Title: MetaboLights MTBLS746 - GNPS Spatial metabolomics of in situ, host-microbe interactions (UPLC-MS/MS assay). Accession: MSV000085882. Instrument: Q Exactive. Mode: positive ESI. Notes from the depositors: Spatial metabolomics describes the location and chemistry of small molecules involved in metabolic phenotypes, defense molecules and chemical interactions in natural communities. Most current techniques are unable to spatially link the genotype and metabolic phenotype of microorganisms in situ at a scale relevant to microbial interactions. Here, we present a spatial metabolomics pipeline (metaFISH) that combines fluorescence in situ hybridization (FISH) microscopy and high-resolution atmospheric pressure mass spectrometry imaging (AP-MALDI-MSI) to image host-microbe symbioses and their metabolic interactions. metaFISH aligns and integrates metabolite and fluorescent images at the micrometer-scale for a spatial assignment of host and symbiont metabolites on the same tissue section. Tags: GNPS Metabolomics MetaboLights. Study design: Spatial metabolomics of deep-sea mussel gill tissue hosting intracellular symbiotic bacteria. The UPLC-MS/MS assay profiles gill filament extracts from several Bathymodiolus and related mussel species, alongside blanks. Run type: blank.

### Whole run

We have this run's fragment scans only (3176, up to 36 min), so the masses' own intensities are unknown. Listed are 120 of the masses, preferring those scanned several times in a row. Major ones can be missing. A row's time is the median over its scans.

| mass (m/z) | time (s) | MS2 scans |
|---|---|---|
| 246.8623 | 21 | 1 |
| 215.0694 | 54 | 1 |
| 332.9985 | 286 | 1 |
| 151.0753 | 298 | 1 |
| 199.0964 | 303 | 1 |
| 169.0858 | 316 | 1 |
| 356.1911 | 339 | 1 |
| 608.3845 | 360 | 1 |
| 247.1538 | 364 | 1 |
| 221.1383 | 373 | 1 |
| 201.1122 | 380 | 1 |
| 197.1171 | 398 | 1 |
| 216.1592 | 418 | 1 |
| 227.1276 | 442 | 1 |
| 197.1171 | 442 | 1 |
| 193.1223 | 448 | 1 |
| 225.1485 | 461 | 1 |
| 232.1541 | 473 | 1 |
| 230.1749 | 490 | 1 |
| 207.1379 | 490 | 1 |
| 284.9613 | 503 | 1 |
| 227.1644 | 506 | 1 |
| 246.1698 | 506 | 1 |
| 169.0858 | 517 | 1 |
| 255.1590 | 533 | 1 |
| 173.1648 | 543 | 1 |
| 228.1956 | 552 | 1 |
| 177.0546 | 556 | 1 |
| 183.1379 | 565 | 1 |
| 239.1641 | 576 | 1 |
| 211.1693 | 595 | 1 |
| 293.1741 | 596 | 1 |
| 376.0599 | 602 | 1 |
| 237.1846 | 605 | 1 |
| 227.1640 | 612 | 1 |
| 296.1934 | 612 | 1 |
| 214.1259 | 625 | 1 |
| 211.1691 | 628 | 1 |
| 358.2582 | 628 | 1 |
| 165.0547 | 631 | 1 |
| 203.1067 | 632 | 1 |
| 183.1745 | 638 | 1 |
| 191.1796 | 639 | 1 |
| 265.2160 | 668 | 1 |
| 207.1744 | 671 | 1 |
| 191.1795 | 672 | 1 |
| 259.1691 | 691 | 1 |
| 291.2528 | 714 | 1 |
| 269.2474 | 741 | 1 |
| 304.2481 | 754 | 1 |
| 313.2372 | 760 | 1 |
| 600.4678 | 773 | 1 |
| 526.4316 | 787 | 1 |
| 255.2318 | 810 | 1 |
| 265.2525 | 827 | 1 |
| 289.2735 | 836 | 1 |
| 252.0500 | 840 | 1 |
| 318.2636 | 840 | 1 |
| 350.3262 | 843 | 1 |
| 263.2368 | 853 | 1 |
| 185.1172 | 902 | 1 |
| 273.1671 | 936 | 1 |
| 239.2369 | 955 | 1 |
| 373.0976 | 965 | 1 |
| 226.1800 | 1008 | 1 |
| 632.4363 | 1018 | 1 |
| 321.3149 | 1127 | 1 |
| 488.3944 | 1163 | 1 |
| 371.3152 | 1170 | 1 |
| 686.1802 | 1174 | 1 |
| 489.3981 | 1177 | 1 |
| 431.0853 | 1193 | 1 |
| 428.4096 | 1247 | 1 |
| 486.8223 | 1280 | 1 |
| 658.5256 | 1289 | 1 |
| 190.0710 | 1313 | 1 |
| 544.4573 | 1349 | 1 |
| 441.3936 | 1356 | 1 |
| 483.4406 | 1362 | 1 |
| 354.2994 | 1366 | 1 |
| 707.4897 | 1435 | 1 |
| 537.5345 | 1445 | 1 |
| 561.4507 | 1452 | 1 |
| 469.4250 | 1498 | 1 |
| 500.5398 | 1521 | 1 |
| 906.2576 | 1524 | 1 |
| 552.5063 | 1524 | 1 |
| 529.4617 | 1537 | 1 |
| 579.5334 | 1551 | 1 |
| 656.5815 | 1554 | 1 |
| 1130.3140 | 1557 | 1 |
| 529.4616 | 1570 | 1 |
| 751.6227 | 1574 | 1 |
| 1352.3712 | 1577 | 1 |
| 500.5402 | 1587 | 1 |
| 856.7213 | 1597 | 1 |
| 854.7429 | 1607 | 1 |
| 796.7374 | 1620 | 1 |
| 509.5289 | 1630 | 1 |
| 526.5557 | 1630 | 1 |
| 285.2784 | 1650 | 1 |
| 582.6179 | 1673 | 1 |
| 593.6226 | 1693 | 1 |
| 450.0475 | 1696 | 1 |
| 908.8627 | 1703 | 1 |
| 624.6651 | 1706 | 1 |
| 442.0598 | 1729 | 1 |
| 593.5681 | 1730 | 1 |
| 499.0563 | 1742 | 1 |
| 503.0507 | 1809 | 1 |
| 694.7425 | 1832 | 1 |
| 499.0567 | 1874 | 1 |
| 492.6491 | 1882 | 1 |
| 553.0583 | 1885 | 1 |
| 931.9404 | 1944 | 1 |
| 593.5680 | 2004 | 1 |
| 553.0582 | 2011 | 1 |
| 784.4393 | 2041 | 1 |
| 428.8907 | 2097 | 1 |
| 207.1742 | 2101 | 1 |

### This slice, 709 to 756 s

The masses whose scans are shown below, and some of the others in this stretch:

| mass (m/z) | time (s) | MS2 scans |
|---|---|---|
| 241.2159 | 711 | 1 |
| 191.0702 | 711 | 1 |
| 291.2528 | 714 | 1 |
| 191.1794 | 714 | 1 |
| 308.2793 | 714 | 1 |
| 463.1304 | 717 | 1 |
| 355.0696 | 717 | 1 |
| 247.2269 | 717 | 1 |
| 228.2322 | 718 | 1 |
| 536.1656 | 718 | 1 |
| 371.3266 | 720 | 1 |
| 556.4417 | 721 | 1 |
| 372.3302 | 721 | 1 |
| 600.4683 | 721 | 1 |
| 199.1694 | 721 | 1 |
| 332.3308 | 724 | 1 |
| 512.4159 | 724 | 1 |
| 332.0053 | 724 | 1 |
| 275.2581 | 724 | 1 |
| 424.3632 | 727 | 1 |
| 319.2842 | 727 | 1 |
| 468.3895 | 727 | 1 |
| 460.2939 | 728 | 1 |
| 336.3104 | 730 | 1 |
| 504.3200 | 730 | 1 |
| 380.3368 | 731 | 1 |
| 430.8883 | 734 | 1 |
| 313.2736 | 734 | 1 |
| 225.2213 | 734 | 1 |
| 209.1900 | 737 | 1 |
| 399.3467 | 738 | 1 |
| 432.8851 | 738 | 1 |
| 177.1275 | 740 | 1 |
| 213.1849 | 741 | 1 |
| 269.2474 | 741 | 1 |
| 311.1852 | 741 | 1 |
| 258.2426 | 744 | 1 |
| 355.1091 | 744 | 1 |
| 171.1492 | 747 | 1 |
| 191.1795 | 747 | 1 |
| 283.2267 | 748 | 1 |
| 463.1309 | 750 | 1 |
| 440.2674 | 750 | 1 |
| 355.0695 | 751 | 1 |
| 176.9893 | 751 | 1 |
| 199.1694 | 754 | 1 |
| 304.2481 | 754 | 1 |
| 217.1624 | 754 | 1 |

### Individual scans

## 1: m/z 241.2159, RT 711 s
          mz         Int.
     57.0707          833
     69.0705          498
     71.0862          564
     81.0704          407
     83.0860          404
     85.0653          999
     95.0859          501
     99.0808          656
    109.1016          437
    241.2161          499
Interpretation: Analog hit: FA 18:1 | [M+H]+ | delta -42.0470 | -C3H6. Formula C15H28O2, [M+H]+. Likely change: C3H6 fewer (shorter chain). The formula is firmer than the structure.
Peaks:
m/z 57.0707 C4H9+
m/z 69.0705 C5H9+
m/z 71.0862 C5H11+
m/z 81.0704 C6H9+
m/z 83.0860 C6H11+
m/z 85.0653 C5H9O+
m/z 95.0859 C7H11+
m/z 99.0808 C6H11O+
m/z 109.1016 C8H13+
m/z 241.2161 precursor

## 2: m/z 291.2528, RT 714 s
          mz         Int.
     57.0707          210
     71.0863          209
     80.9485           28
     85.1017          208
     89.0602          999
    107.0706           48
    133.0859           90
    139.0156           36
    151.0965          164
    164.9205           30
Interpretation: [M+H]+ of C16H34O4; a weak lead is 2-[2-(2-decoxyethoxy)ethoxy]ethanol, CCCCCCCCCCOCCOCCOCCO or something close to it. Class: Organooxygen compounds.
Peaks:
m/z 57.0707 C4H9+
m/z 71.0863 C5H11+
m/z 85.1017 C6H13+
m/z 107.0706 C4H11O3+
m/z 151.0965 C6H15O4+

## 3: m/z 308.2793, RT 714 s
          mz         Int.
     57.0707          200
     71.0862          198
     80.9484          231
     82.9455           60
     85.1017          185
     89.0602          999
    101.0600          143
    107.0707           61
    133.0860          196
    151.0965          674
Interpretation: Elutes with scan 2, and together they fit one molecule, C16H34O4, as [M+H]+ there and [M+NH4]+ here. The ion is then C16H38NO4+.
Peaks:
m/z 57.0707 C4H9+
m/z 71.0862 C5H11+
m/z 85.1017 C6H13+
m/z 101.0600 C5H9O2+
m/z 107.0707 C4H11O3+
m/z 151.0965 C6H15O4+
Possible structures for C16H34O4 [M+NH4]+ (probability):
2-[2-(2-decoxyethoxy)ethoxy]ethanol, CCCCCCCCCCOCCOCCOCCO (0.49)
2-[2-[2-(8-methylnonoxy)ethoxy]ethoxy]ethanol, CC(C)CCCCCCCOCCOCCOCCO (0.14)
2-[2-[2-(3-methylnonoxy)ethoxy]ethoxy]ethanol, CCCCCCC(C)CCOCCOCCOCCO (0.06)
2-[2-[2-(7-methylnonoxy)ethoxy]ethoxy]ethanol, CCC(C)CCCCCCOCCOCCOCCO (0.04)
not listed (0.27)

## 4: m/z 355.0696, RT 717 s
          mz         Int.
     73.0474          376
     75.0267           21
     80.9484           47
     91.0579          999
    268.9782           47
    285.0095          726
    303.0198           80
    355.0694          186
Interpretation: Likely siloxane background ion.

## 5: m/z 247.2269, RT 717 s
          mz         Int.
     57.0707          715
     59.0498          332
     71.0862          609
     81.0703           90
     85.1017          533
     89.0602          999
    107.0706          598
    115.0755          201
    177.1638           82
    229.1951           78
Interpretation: [M+H]+ of C14H30O3; a weak lead is 2-(2-decoxyethoxy)ethanol, CCCCCCCCCCOCCOCCO or something close to it. Class: Organooxygen compounds.
Peaks:
m/z 57.0707 C4H9+
m/z 59.0498 C3H7O+
m/z 71.0862 C5H11+
m/z 81.0703 C6H9+
m/z 85.1017 C6H13+
m/z 107.0706 C4H11O3+
m/z 115.0755 C6H11O2+
m/z 177.1638 C13H21+

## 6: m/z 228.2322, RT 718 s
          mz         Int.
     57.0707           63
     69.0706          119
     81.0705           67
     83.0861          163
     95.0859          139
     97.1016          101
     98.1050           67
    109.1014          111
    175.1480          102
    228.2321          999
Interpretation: The ion is C14H30NO+.
Peaks:
m/z 57.0707 C4H9+
m/z 69.0706 C5H9+
m/z 81.0705 C6H9+
m/z 83.0861 C6H11+
m/z 95.0859 C7H11+
m/z 97.1016 C7H13+
m/z 109.1014 C8H13+
m/z 228.2321 precursor

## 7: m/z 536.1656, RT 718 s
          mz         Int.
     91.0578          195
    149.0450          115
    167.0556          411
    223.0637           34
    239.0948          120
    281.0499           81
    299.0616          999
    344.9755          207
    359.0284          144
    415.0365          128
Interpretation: Likely siloxane background ion.

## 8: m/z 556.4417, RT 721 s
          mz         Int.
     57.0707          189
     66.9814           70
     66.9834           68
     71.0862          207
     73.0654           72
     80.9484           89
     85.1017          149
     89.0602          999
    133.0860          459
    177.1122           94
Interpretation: [M+NH4]+ of C28H58O9; a weak lead is Octaethylene glycol monododecyl ether, CCCCCCCCCCCCOCCOCCOCCOCCOCCOCCOCCOCCO or something close to it.
Peaks:
m/z 57.0707 C4H9+
m/z 71.0862 C5H11+
m/z 73.0654 C4H9O+
m/z 85.1017 C6H13+
m/z 89.0602 C4H9O2+
m/z 133.0860 C6H13O3+
m/z 177.1122 C8H17O4+
Possible structures for C28H58O9 [M+NH4]+ (probability):
Octaethylene glycol monododecyl ether, CCCCCCCCCCCCOCCOCCOCCOCCOCCOCCOCCOCCO (0.43)
not listed (0.57)

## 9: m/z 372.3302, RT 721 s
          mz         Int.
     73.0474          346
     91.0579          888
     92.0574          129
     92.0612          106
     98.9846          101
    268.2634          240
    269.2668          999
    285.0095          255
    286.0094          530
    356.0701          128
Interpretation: The ion is C21H43N2O3+. What was isolated is the M+1 isotope of that ion.

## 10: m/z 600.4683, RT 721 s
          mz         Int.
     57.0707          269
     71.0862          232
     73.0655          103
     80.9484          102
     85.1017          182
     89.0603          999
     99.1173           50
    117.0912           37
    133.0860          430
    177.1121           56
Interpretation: [M+NH4]+, C30H62O10, CCCCCCCCCCCCOCCOCCOCCOCCOCCOCCOCCOCCOCCO, Polidocanol [level 2] Chain, branch and double-bond positions are not determined.
Peaks:
m/z 57.0707 C4H9+
m/z 71.0862 C5H11+
m/z 73.0655 C4H9O+
m/z 85.1017 C6H13+
m/z 89.0603 C4H9O2+
m/z 117.0912 C6H13O2+
m/z 133.0860 C6H13O3+
m/z 177.1121 C8H17O4+

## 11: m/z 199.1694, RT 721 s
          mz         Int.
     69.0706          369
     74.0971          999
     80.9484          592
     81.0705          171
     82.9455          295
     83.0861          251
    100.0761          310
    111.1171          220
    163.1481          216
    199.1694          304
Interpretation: Ion C12H23O2+, likely [M+H]+ of C12H22O2; structure open.
Peaks:
m/z 69.0706 C5H9+
m/z 81.0705 C6H9+
m/z 83.0861 C6H11+
m/z 111.1171 C8H15+ (C4H8O2 lost)
m/z 163.1481 C12H19+ (2 H2O lost)
m/z 199.1694 precursor

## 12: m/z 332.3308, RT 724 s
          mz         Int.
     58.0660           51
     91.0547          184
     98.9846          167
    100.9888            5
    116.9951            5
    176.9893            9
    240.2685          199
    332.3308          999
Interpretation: Benzyl-dimethyl-tetradecylammonium, CCCCCCCCCCCCCC[N+](C)(C)Cc1ccccc1 or a close isomer (C23H42N, [M]+). Class: Benzene and substituted derivatives.
Peaks:
m/z 58.0660 C3H8N+
m/z 91.0547 C7H7+
m/z 240.2685 C16H34N+ (C7H8 lost)
m/z 332.3308 precursor

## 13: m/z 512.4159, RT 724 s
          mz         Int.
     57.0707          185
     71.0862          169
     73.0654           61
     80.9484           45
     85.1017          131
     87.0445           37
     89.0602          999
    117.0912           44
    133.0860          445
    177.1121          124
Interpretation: [M+NH4]+ of C26H54O8; a weak lead is Dodecylheptaglycol, CCCCCCCCCCCCOCCOCCOCCOCCOCCOCCOCCO or something close to it.
Peaks:
m/z 57.0707 C4H9+
m/z 71.0862 C5H11+
m/z 73.0654 C4H9O+
m/z 85.1017 C6H13+
m/z 89.0602 C4H9O2+
m/z 117.0912 C6H13O2+
m/z 133.0860 C6H13O3+
m/z 177.1121 C8H17O4+
Possible structures for C26H54O8 [M+NH4]+ (probability):
Dodecylheptaglycol, CCCCCCCCCCCCOCCOCCOCCOCCOCCOCCOCCO (0.33)
not listed (0.67)

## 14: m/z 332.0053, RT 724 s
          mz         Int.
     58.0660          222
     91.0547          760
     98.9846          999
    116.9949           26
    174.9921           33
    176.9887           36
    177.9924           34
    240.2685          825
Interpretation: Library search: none. Formula: undetermined. Fragments with one fitting formula: 91.0547 C7H7+, 58.0660 C3H8N+.

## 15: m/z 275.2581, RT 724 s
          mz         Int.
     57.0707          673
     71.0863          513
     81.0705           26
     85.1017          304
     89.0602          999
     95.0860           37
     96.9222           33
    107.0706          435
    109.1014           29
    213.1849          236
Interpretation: [M+H]+ of C16H34O3; a weak lead is 2-(2-dodecoxyethoxy)ethanol, CCCCCCCCCCCCOCCOCCO or something close to it.
Peaks:
m/z 57.0707 C4H9+
m/z 71.0863 C5H11+
m/z 85.1017 C6H13+
m/z 107.0706 C4H11O3+
m/z 213.1849 C13H25O2+
Possible structures for C16H34O3 [M+H]+ (probability):
2-(2-dodecoxyethoxy)ethanol, CCCCCCCCCCCCOCCOCCO (0.44)
not listed (0.56)

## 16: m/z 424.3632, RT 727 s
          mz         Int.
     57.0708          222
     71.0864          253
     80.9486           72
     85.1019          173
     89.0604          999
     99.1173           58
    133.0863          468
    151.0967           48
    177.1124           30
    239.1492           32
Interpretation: Laureth-5, CCCCCCCCCCCCOCCOCCOCCOCCOCCO or a close isomer (C22H46O6, [M+NH4]+).
Peaks:
m/z 57.0708 C4H9+
m/z 71.0864 C5H11+
m/z 85.1019 C6H13+
m/z 99.1173 C7H15+
m/z 151.0967 C6H15O4+
Possible structures for C22H46O6 [M+NH4]+ (probability):
Laureth-5, CCCCCCCCCCCCOCCOCCOCCOCCOCCO (0.34)
CCCCCC(C)CCCCCOCCOCCOCCOCCOCCO (0.07)
CCCCCCCCC(C)CCOCCOCCOCCOCCOCCO (0.06)
CCCCCCC(C)CCCCOCCOCCOCCOCCOCCO (0.03)
not listed (0.50)

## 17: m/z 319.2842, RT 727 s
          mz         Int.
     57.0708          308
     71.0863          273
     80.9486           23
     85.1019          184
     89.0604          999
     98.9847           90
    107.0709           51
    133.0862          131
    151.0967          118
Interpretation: Ion C18H39O4+, likely [M+H]+ of C18H38O4; structure open.
Peaks:
m/z 57.0708 C4H9+
m/z 71.0863 C5H11+
m/z 85.1019 C6H13+
m/z 107.0709 C4H11O3+
m/z 151.0967 C6H15O4+

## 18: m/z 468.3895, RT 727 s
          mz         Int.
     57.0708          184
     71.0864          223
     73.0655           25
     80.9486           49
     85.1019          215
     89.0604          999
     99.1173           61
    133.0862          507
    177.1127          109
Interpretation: [M+NH4]+ of C24H50O7; a weak lead is Hexaethylene glycol monododecyl ether, CCCCCCCCCCCCOCCOCCOCCOCCOCCOCCO or something close to it.
Peaks:
m/z 57.0708 C4H9+
m/z 71.0864 C5H11+
m/z 85.1019 C6H13+
m/z 99.1173 C7H15+
Possible structures for C24H50O7 [M+NH4]+ (probability):
Hexaethylene glycol monododecyl ether, CCCCCCCCCCCCOCCOCCOCCOCCOCCOCCO (0.45)
not listed (0.55)

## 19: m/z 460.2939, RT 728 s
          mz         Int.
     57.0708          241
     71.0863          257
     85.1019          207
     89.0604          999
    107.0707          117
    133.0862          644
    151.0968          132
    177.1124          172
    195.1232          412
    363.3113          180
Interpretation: Tentative composition C20H46NO8S+.
Peaks:
m/z 57.0708 C4H9+
m/z 71.0863 C5H11+
m/z 85.1019 C6H13+
m/z 89.0604 C4H9O2+
m/z 107.0707 C4H11O3+
m/z 133.0862 C6H13O3+
m/z 151.0968 C6H15O4+
m/z 177.1124 C8H17O4+
m/z 195.1232 C8H19O5+
m/z 363.3113 C20H43O5+ (H3NO3S lost)
Possible structures for C20H42O8S [M+NH4]+ (probability):
CCCCCCCCCCCCOCCOCCOCCOCCOS(=O)(=O)O (0.44)
not listed (0.56)

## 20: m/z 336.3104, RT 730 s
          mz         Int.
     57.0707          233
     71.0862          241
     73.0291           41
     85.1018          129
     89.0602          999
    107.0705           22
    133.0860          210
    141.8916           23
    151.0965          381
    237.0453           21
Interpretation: Appears at about the same time as scan 17, and the two masses fit one molecule, C18H38O4, as [M+H]+ there and [M+NH4]+ here. Triethylene Glycol Monododecyl Ether, CCCCCCCCCCCCOCCOCCOCCO or a close isomer (C18H38O4, [M+NH4]+).
Peaks:
m/z 57.0707 C4H9+
m/z 71.0862 C5H11+
m/z 73.0291 C3H5O2+
m/z 85.1018 C6H13+
m/z 151.0965 C6H15O4+
Possible structures for C18H38O4 [M+NH4]+ (probability):
Triethylene Glycol Monododecyl Ether, CCCCCCCCCCCCOCCOCCOCCO (0.39)
2-[2-[2-(10-methylundecoxy)ethoxy]ethoxy]ethanol, CC(C)CCCCCCCCCOCCOCCOCCO (0.03)
not listed (0.58)

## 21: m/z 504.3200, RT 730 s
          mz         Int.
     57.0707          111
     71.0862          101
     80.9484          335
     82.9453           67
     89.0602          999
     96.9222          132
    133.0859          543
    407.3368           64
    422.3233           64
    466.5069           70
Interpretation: [M+NH4]+ of C22H46O9S; a weak lead is C12-alkyl-5-ethoxy-sulfate, CCCCCCCCCCCCOCCOCCOCCOCCOCCOS(=O)(=O)O or something close to it. This scan alone may not settle the call.
Peaks:
m/z 57.0707 C4H9+
m/z 71.0862 C5H11+
m/z 89.0602 C4H9O2+
m/z 133.0859 C6H13O3+
m/z 407.3368 C22H47O6+ (H3NO3S lost)

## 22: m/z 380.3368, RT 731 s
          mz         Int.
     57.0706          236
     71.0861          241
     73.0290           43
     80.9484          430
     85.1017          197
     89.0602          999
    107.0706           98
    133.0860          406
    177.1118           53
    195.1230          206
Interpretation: 3,6,9,12-Tetraoxatetracosan-1-ol, CCCCCCCCCCCCOCCOCCOCCOCCO or a close isomer (C20H42O5, [M+NH4]+).
Peaks:
m/z 57.0706 C4H9+
m/z 71.0861 C5H11+
m/z 73.0290 C3H5O2+
m/z 85.1017 C6H13+
m/z 107.0706 C4H11O3+
m/z 195.1230 C8H19O5+
Possible structures for C20H42O5 [M+NH4]+ (probability):
3,6,9,12-Tetraoxatetracosan-1-ol, CCCCCCCCCCCCOCCOCCOCCOCCO (0.40)
2-[2-[2-[2-(5-methylundecoxy)ethoxy]ethoxy]ethoxy]ethanol, CCCCCCC(C)CCCCOCCOCCOCCOCCO (0.05)
not listed (0.55)

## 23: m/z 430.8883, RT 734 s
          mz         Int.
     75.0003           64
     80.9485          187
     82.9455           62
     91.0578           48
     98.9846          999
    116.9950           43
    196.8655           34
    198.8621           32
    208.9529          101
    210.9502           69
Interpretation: Likely inorganic or metal-containing ion.

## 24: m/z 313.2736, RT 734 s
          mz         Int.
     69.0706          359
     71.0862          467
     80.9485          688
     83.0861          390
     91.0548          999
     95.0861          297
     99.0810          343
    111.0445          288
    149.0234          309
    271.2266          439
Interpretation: The ion is C19H37O3+.
Peaks:
m/z 69.0706 C5H9+
m/z 71.0862 C5H11+
m/z 83.0861 C6H11+
m/z 91.0548 C7H7+
m/z 95.0861 C7H11+
m/z 99.0810 C6H11O+
m/z 111.0445 C6H7O2+
m/z 271.2266 C16H31O3+ (C3H6 lost)

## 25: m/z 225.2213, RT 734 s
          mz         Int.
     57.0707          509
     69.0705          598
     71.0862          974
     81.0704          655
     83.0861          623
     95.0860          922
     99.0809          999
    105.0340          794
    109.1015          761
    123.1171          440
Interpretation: The ion is C15H29O+.
Peaks:
m/z 57.0707 C4H9+
m/z 69.0705 C5H9+
m/z 71.0862 C5H11+
m/z 81.0704 C6H9+
m/z 83.0861 C6H11+
m/z 95.0860 C7H11+
m/z 99.0809 C6H11O+
m/z 109.1015 C8H13+
m/z 123.1171 C9H15+

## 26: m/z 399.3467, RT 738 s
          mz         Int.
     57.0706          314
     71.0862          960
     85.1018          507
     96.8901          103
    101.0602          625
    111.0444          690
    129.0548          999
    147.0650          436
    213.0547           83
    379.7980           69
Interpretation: Ion C24H47O4+, likely [M+H]+ of C24H46O4; structure open.
Peaks:
m/z 57.0706 C4H9+
m/z 71.0862 C5H11+
m/z 85.1018 C6H13+
m/z 101.0602 C5H9O2+
m/z 111.0444 C6H7O2+
m/z 129.0548 C6H9O3+
m/z 147.0650 C6H11O4+
Possible structures for C24H46O4 [M+H]+ (probability):
bis(7-methyloctyl) hexanedioate, CC(C)CCCCCCOC(=O)CCCCC(=O)OCCCCCCC(C)C (0.16)
dinonyl hexanedioate, CCCCCCCCCOC(=O)CCCCC(=O)OCCCCCCCCC (0.03)
not listed (0.81)

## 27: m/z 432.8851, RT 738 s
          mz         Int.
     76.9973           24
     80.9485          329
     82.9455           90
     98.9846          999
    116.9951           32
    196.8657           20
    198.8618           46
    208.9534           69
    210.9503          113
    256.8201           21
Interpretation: Likely inorganic or metal-containing ion.

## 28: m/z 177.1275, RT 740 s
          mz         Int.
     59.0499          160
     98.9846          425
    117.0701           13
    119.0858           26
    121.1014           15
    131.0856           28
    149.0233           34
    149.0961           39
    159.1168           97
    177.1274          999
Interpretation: The ion is C12H17O+.

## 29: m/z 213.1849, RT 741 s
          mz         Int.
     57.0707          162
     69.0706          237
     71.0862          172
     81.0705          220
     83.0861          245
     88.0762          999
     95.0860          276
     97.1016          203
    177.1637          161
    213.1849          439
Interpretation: The ion is C13H25O2+.
Peaks:
m/z 57.0707 C4H9+
m/z 69.0706 C5H9+
m/z 71.0862 C5H11+
m/z 81.0705 C6H9+
m/z 83.0861 C6H11+
m/z 95.0860 C7H11+
m/z 97.1016 C7H13+
m/z 177.1637 C13H21+ (2 H2O lost)
m/z 213.1849 precursor

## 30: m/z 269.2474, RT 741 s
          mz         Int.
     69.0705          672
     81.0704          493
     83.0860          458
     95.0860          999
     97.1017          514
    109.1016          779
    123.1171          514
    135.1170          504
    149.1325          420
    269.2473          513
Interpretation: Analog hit: FA 18:1 | [M+H]+ | delta -14.0157 | -CH2. Ion C17H33O2+, neutral C17H32O2. Most simply one CH2 fewer (demethylated form or lower homolog), position undetermined. Treat the relationship as a lead only.
Peaks:
m/z 69.0705 C5H9+
m/z 81.0704 C6H9+
m/z 83.0860 C6H11+
m/z 95.0860 C7H11+
m/z 97.1017 C7H13+
m/z 109.1016 C8H13+
m/z 123.1171 C9H15+
m/z 135.1170 C10H15+
m/z 269.2473 precursor

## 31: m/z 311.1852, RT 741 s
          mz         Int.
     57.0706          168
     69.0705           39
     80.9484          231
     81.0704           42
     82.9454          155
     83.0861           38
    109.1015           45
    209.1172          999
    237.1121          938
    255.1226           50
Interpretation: Ion C17H27O5+, likely [M+H]+ of C17H26O5; structure open.
Peaks:
m/z 57.0706 C4H9+
m/z 81.0704 C6H9+
m/z 109.1015 C8H13+
m/z 209.1172 C12H17O3+
m/z 237.1121 C13H17O4+ (C4H10O lost)
m/z 255.1226 C13H19O5+ (C4H8 lost)

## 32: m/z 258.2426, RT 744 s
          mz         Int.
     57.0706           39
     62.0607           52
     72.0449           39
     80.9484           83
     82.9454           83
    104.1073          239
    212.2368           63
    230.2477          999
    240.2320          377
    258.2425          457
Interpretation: Ion C15H32NO2+, likely [M+H]+ of C15H31NO2; structure open.
Peaks:
m/z 62.0607 C2H8NO+
m/z 104.1073 C5H14NO+
m/z 230.2477 C14H32NO+ (CO lost)
m/z 240.2320 C15H30NO+ (H2O lost)
m/z 258.2425 precursor
Possible structures for C15H31NO2 [M+H]+ (probability):
CCCCCCCCCCCCN(C=O)CCO (in silico) (0.20)
not listed (0.80)

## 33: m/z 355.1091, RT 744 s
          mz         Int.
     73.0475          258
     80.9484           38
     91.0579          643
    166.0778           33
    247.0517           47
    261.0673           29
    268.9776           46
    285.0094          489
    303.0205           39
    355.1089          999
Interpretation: Likely siloxane background ion.

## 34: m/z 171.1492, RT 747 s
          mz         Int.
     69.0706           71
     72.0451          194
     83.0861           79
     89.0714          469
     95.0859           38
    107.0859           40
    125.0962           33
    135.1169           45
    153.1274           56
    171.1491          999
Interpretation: [M+H]+ of C9H18N2O; a weak lead is 3-Cyclohexyl-1,1-dimethylurea, CN(C)C(=O)NC1CCCCC1 or something close to it.
Peaks:
m/z 69.0706 C5H9+
m/z 72.0451 C3H6NO+ (C6H13N lost)
m/z 83.0861 C6H11+ (C3H8N2O lost)
m/z 89.0714 C3H9N2O+ (C6H10 lost)
m/z 95.0859 C7H11+ (C2H8N2O lost)
m/z 107.0859 C8H11+
m/z 125.0962 C8H13O+ (CH6N2 lost)
m/z 171.1491 precursor
Possible structures for C9H18N2O [M+H]+ (probability):
3-Cyclohexyl-1,1-dimethylurea, CN(C)C(=O)NC1CCCCC1 (0.30)
not listed (0.70)

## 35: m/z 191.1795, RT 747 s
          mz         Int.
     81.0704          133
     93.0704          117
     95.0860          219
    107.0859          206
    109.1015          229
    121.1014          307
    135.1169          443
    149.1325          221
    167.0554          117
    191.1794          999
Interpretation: The ion is C14H23+.
Peaks:
m/z 81.0704 C6H9+
m/z 93.0704 C7H9+ (C7H14 lost)
m/z 95.0860 C7H11+ (C7H12 lost)
m/z 107.0859 C8H11+ (C6H12 lost)
m/z 109.1015 C8H13+ (C6H10 lost)
m/z 121.1014 C9H13+ (C5H10 lost)
m/z 135.1169 C10H15+ (C4H8 lost)
m/z 149.1325 C11H17+ (C3H6 lost)
m/z 191.1794 precursor

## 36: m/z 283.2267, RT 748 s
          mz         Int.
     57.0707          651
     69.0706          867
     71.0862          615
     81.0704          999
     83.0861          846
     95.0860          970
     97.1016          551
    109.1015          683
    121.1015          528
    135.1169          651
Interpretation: The ion is C17H31O3+.
Peaks:
m/z 57.0707 C4H9+
m/z 69.0706 C5H9+
m/z 71.0862 C5H11+
m/z 81.0704 C6H9+
m/z 83.0861 C6H11+
m/z 95.0860 C7H11+
m/z 97.1016 C7H13+
m/z 109.1015 C8H13+
m/z 121.1015 C9H13+
m/z 135.1169 C10H15+

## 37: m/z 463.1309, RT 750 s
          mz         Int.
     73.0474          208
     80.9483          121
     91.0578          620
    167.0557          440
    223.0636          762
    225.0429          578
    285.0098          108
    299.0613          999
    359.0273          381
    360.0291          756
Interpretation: Likely siloxane background ion.

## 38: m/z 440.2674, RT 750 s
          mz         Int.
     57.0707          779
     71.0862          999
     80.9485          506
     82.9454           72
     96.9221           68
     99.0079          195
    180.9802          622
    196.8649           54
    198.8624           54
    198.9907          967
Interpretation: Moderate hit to Docusate, CCCCC(CC)COC(=O)CC(C(=O)OCC(CC)CCCC)S(=O)(=O)O; C20H38O7S as [M+NH4]+. The formula is firmer than the structure.
Peaks:
m/z 57.0707 C4H9+
m/z 71.0862 C5H11+
m/z 99.0079 C4H3O3+
m/z 180.9802 C4H5O6S+
m/z 198.9907 C4H7O7S+

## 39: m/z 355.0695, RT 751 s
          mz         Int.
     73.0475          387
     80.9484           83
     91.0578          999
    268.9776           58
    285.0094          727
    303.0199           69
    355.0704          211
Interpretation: Likely siloxane background ion.

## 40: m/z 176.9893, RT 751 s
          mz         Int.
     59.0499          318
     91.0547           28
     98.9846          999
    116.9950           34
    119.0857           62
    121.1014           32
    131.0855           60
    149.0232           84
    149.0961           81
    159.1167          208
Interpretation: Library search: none. Formula: undetermined.

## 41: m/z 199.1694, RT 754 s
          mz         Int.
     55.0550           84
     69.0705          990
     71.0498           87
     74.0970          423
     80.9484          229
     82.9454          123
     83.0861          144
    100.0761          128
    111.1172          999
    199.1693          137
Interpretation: Ion C12H23O2+, likely [M+H]+ of C12H22O2; structure open.
Peaks:
m/z 55.0550 C4H7+
m/z 69.0705 C5H9+
m/z 71.0498 C4H7O+
m/z 83.0861 C6H11+
m/z 111.1172 C8H15+ (C4H8O2 lost)
m/z 199.1693 precursor

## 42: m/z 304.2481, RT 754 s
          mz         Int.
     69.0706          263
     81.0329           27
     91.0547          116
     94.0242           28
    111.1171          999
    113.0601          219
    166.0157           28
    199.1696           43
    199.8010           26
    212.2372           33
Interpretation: Likely 2,2,4-Trimethyl-1,3-pentadienol diisobutyrate, CC(C)C(=O)OCC(C)(C)C(OC(=O)C(C)C)C(C)C (C16H30O4, [M+NH4]+).
Peaks:
m/z 69.0706 C5H9+
m/z 91.0547 C7H7+
m/z 111.1171 C8H15+
m/z 113.0601 C6H9O2+
m/z 199.1696 C12H23O2+
Possible structures for C16H30O4 [M+NH4]+ (probability):
2,2,4-Trimethyl-1,3-pentadienol diisobutyrate, CC(C)C(=O)OCC(C)(C)C(OC(=O)C(C)C)C(C)C (0.85)
(3-butanoyloxy-2,2,4-trimethylpentyl) butanoate, CCCC(=O)OCC(C)(C)C(OC(=O)CCC)C(C)C (0.04)
not listed (0.11)

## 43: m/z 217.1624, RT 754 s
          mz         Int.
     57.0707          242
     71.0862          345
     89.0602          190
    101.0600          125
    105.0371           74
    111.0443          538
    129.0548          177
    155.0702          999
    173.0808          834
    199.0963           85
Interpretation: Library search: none. Formula: undetermined. Fragments with one fitting formula: 71.0862 C5H11+, 57.0707 C4H9+.

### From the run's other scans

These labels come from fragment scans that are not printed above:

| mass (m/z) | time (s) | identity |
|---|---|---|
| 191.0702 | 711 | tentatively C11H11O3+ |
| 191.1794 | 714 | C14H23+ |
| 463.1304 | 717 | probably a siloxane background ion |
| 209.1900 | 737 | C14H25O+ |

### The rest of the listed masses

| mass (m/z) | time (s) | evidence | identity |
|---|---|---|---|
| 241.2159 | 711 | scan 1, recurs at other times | probably C15H28O2 [M+H]+ (perhaps background, or a peak's tail) |
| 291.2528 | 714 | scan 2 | tentatively 2-[2-(2-decoxyethoxy)ethoxy]ethanol or an isomer, C16H34O4 [M+H]+, usually a lab contaminant |
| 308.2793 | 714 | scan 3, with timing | probably [M+NH4]+ of the molecule that gives 291.2528 (tentatively 2-[2-(2-decoxyethoxy)ethoxy]ethanol or an isomer), usually a lab contaminant |
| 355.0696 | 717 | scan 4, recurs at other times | probably a siloxane background ion (perhaps background, or a peak's tail) |
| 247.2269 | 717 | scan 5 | tentatively 2-(2-decoxyethoxy)ethanol or an isomer, C14H30O3 [M+H]+, usually a lab contaminant |
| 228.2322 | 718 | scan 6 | C14H30NO+ |
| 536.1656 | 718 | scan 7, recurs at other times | probably a siloxane background ion (perhaps background, or a peak's tail) |
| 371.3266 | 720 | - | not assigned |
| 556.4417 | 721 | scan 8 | tentatively Octaethylene glycol monododecyl ether or an isomer, C28H58O9 [M+NH4]+, usually a lab contaminant |
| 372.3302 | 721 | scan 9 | perhaps an isotope peak of C21H43N2O3+ |
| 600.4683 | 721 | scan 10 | putatively Polidocanol or an isomer, C30H62O10 [M+NH4]+, usually a lab contaminant |
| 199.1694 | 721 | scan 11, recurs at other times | probably C12H22O2 [M+H]+ (perhaps background, or a peak's tail) |
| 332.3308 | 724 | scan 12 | Benzyl-dimethyl-tetradecylammonium or an isomer, C23H42N [M]+, usually a lab contaminant |
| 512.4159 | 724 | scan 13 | tentatively Dodecylheptaglycol or an isomer, C26H54O8 [M+NH4]+, usually a lab contaminant |
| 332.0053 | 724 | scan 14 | not assigned |
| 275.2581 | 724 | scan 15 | tentatively 2-(2-dodecoxyethoxy)ethanol or an isomer, C16H34O3 [M+H]+, usually a lab contaminant |
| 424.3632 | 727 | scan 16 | Laureth-5 or an isomer, C22H46O6 [M+NH4]+, usually a lab contaminant |
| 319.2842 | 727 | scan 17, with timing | probably [M+H]+ of the molecule that gives 336.3104 (Triethylene Glycol Monododecyl Ether or an isomer), usually a lab contaminant |
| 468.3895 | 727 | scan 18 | tentatively Hexaethylene glycol monododecyl ether or an isomer, C24H50O7 [M+NH4]+, usually a lab contaminant |
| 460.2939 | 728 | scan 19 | tentatively C20H46NO8S+ |
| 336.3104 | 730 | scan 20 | Triethylene Glycol Monododecyl Ether or an isomer, C18H38O4 [M+NH4]+, usually a lab contaminant |
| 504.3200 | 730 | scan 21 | tentatively C12-alkyl-5-ethoxy-sulfate or an isomer, C22H46O9S [M+NH4]+, usually a lab contaminant |
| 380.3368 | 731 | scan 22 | 3,6,9,12-Tetraoxatetracosan-1-ol or an isomer, C20H42O5 [M+NH4]+, usually a lab contaminant |
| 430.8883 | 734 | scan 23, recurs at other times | probably an inorganic or metal-containing ion (perhaps background, or a peak's tail) |
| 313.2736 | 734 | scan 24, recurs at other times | C19H37O3+ (perhaps background, or a peak's tail) |
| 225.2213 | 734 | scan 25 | C15H29O+ |
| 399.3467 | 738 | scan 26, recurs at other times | probably C24H46O4 [M+H]+ (perhaps background, or a peak's tail) |
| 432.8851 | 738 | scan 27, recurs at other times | probably an inorganic or metal-containing ion (perhaps background, or a peak's tail) |
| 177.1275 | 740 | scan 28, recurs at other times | probably C12H17O+ (perhaps background, or a peak's tail) |
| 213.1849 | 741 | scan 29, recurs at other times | C13H25O2+ (perhaps background, or a peak's tail) |
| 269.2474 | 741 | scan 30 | probably C17H32O2 [M+H]+ |
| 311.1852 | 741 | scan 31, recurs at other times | probably C17H26O5 [M+H]+ (perhaps background, or a peak's tail) |
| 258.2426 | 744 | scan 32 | probably C15H31NO2 [M+H]+ |
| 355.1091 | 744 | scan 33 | probably a siloxane background ion |
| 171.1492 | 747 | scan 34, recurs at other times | tentatively 3-Cyclohexyl-1,1-dimethylurea or an isomer, C9H18N2O [M+H]+ (perhaps background, or a peak's tail) |
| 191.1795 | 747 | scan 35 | C14H23+ |
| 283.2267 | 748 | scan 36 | C17H31O3+ |
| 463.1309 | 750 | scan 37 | probably a siloxane background ion |
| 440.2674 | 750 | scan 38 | tentatively Docusate or an isomer, C20H38O7S [M+NH4]+, usually a lab contaminant |
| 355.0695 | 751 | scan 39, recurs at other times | probably a siloxane background ion (perhaps background, or a peak's tail) |
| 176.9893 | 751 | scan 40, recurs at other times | not assigned (perhaps background, or a peak's tail) |
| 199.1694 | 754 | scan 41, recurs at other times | probably C12H22O2 [M+H]+ (perhaps background, or a peak's tail) |
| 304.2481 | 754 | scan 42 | likely 2,2,4-Trimethyl-1,3-pentadienol diisobutyrate, C16H30O4 [M+NH4]+, usually a lab contaminant |
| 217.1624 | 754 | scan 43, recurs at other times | not assigned (perhaps background, or a peak's tail) |

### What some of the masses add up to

- At 714 s, 2 masses probably come from one molecule, tentatively 2-[2-(2-decoxyethoxy)ethoxy]ethanol or an isomer (C16H34O4), usually a lab contaminant: 291.2528 [M+H]+ and 308.2793 [M+NH4]+.
- At 730 s, 2 masses probably come from one molecule, Triethylene Glycol Monododecyl Ether or an isomer (C18H38O4), usually a lab contaminant: 336.3104 [M+NH4]+ and 319.2842 [M+H]+.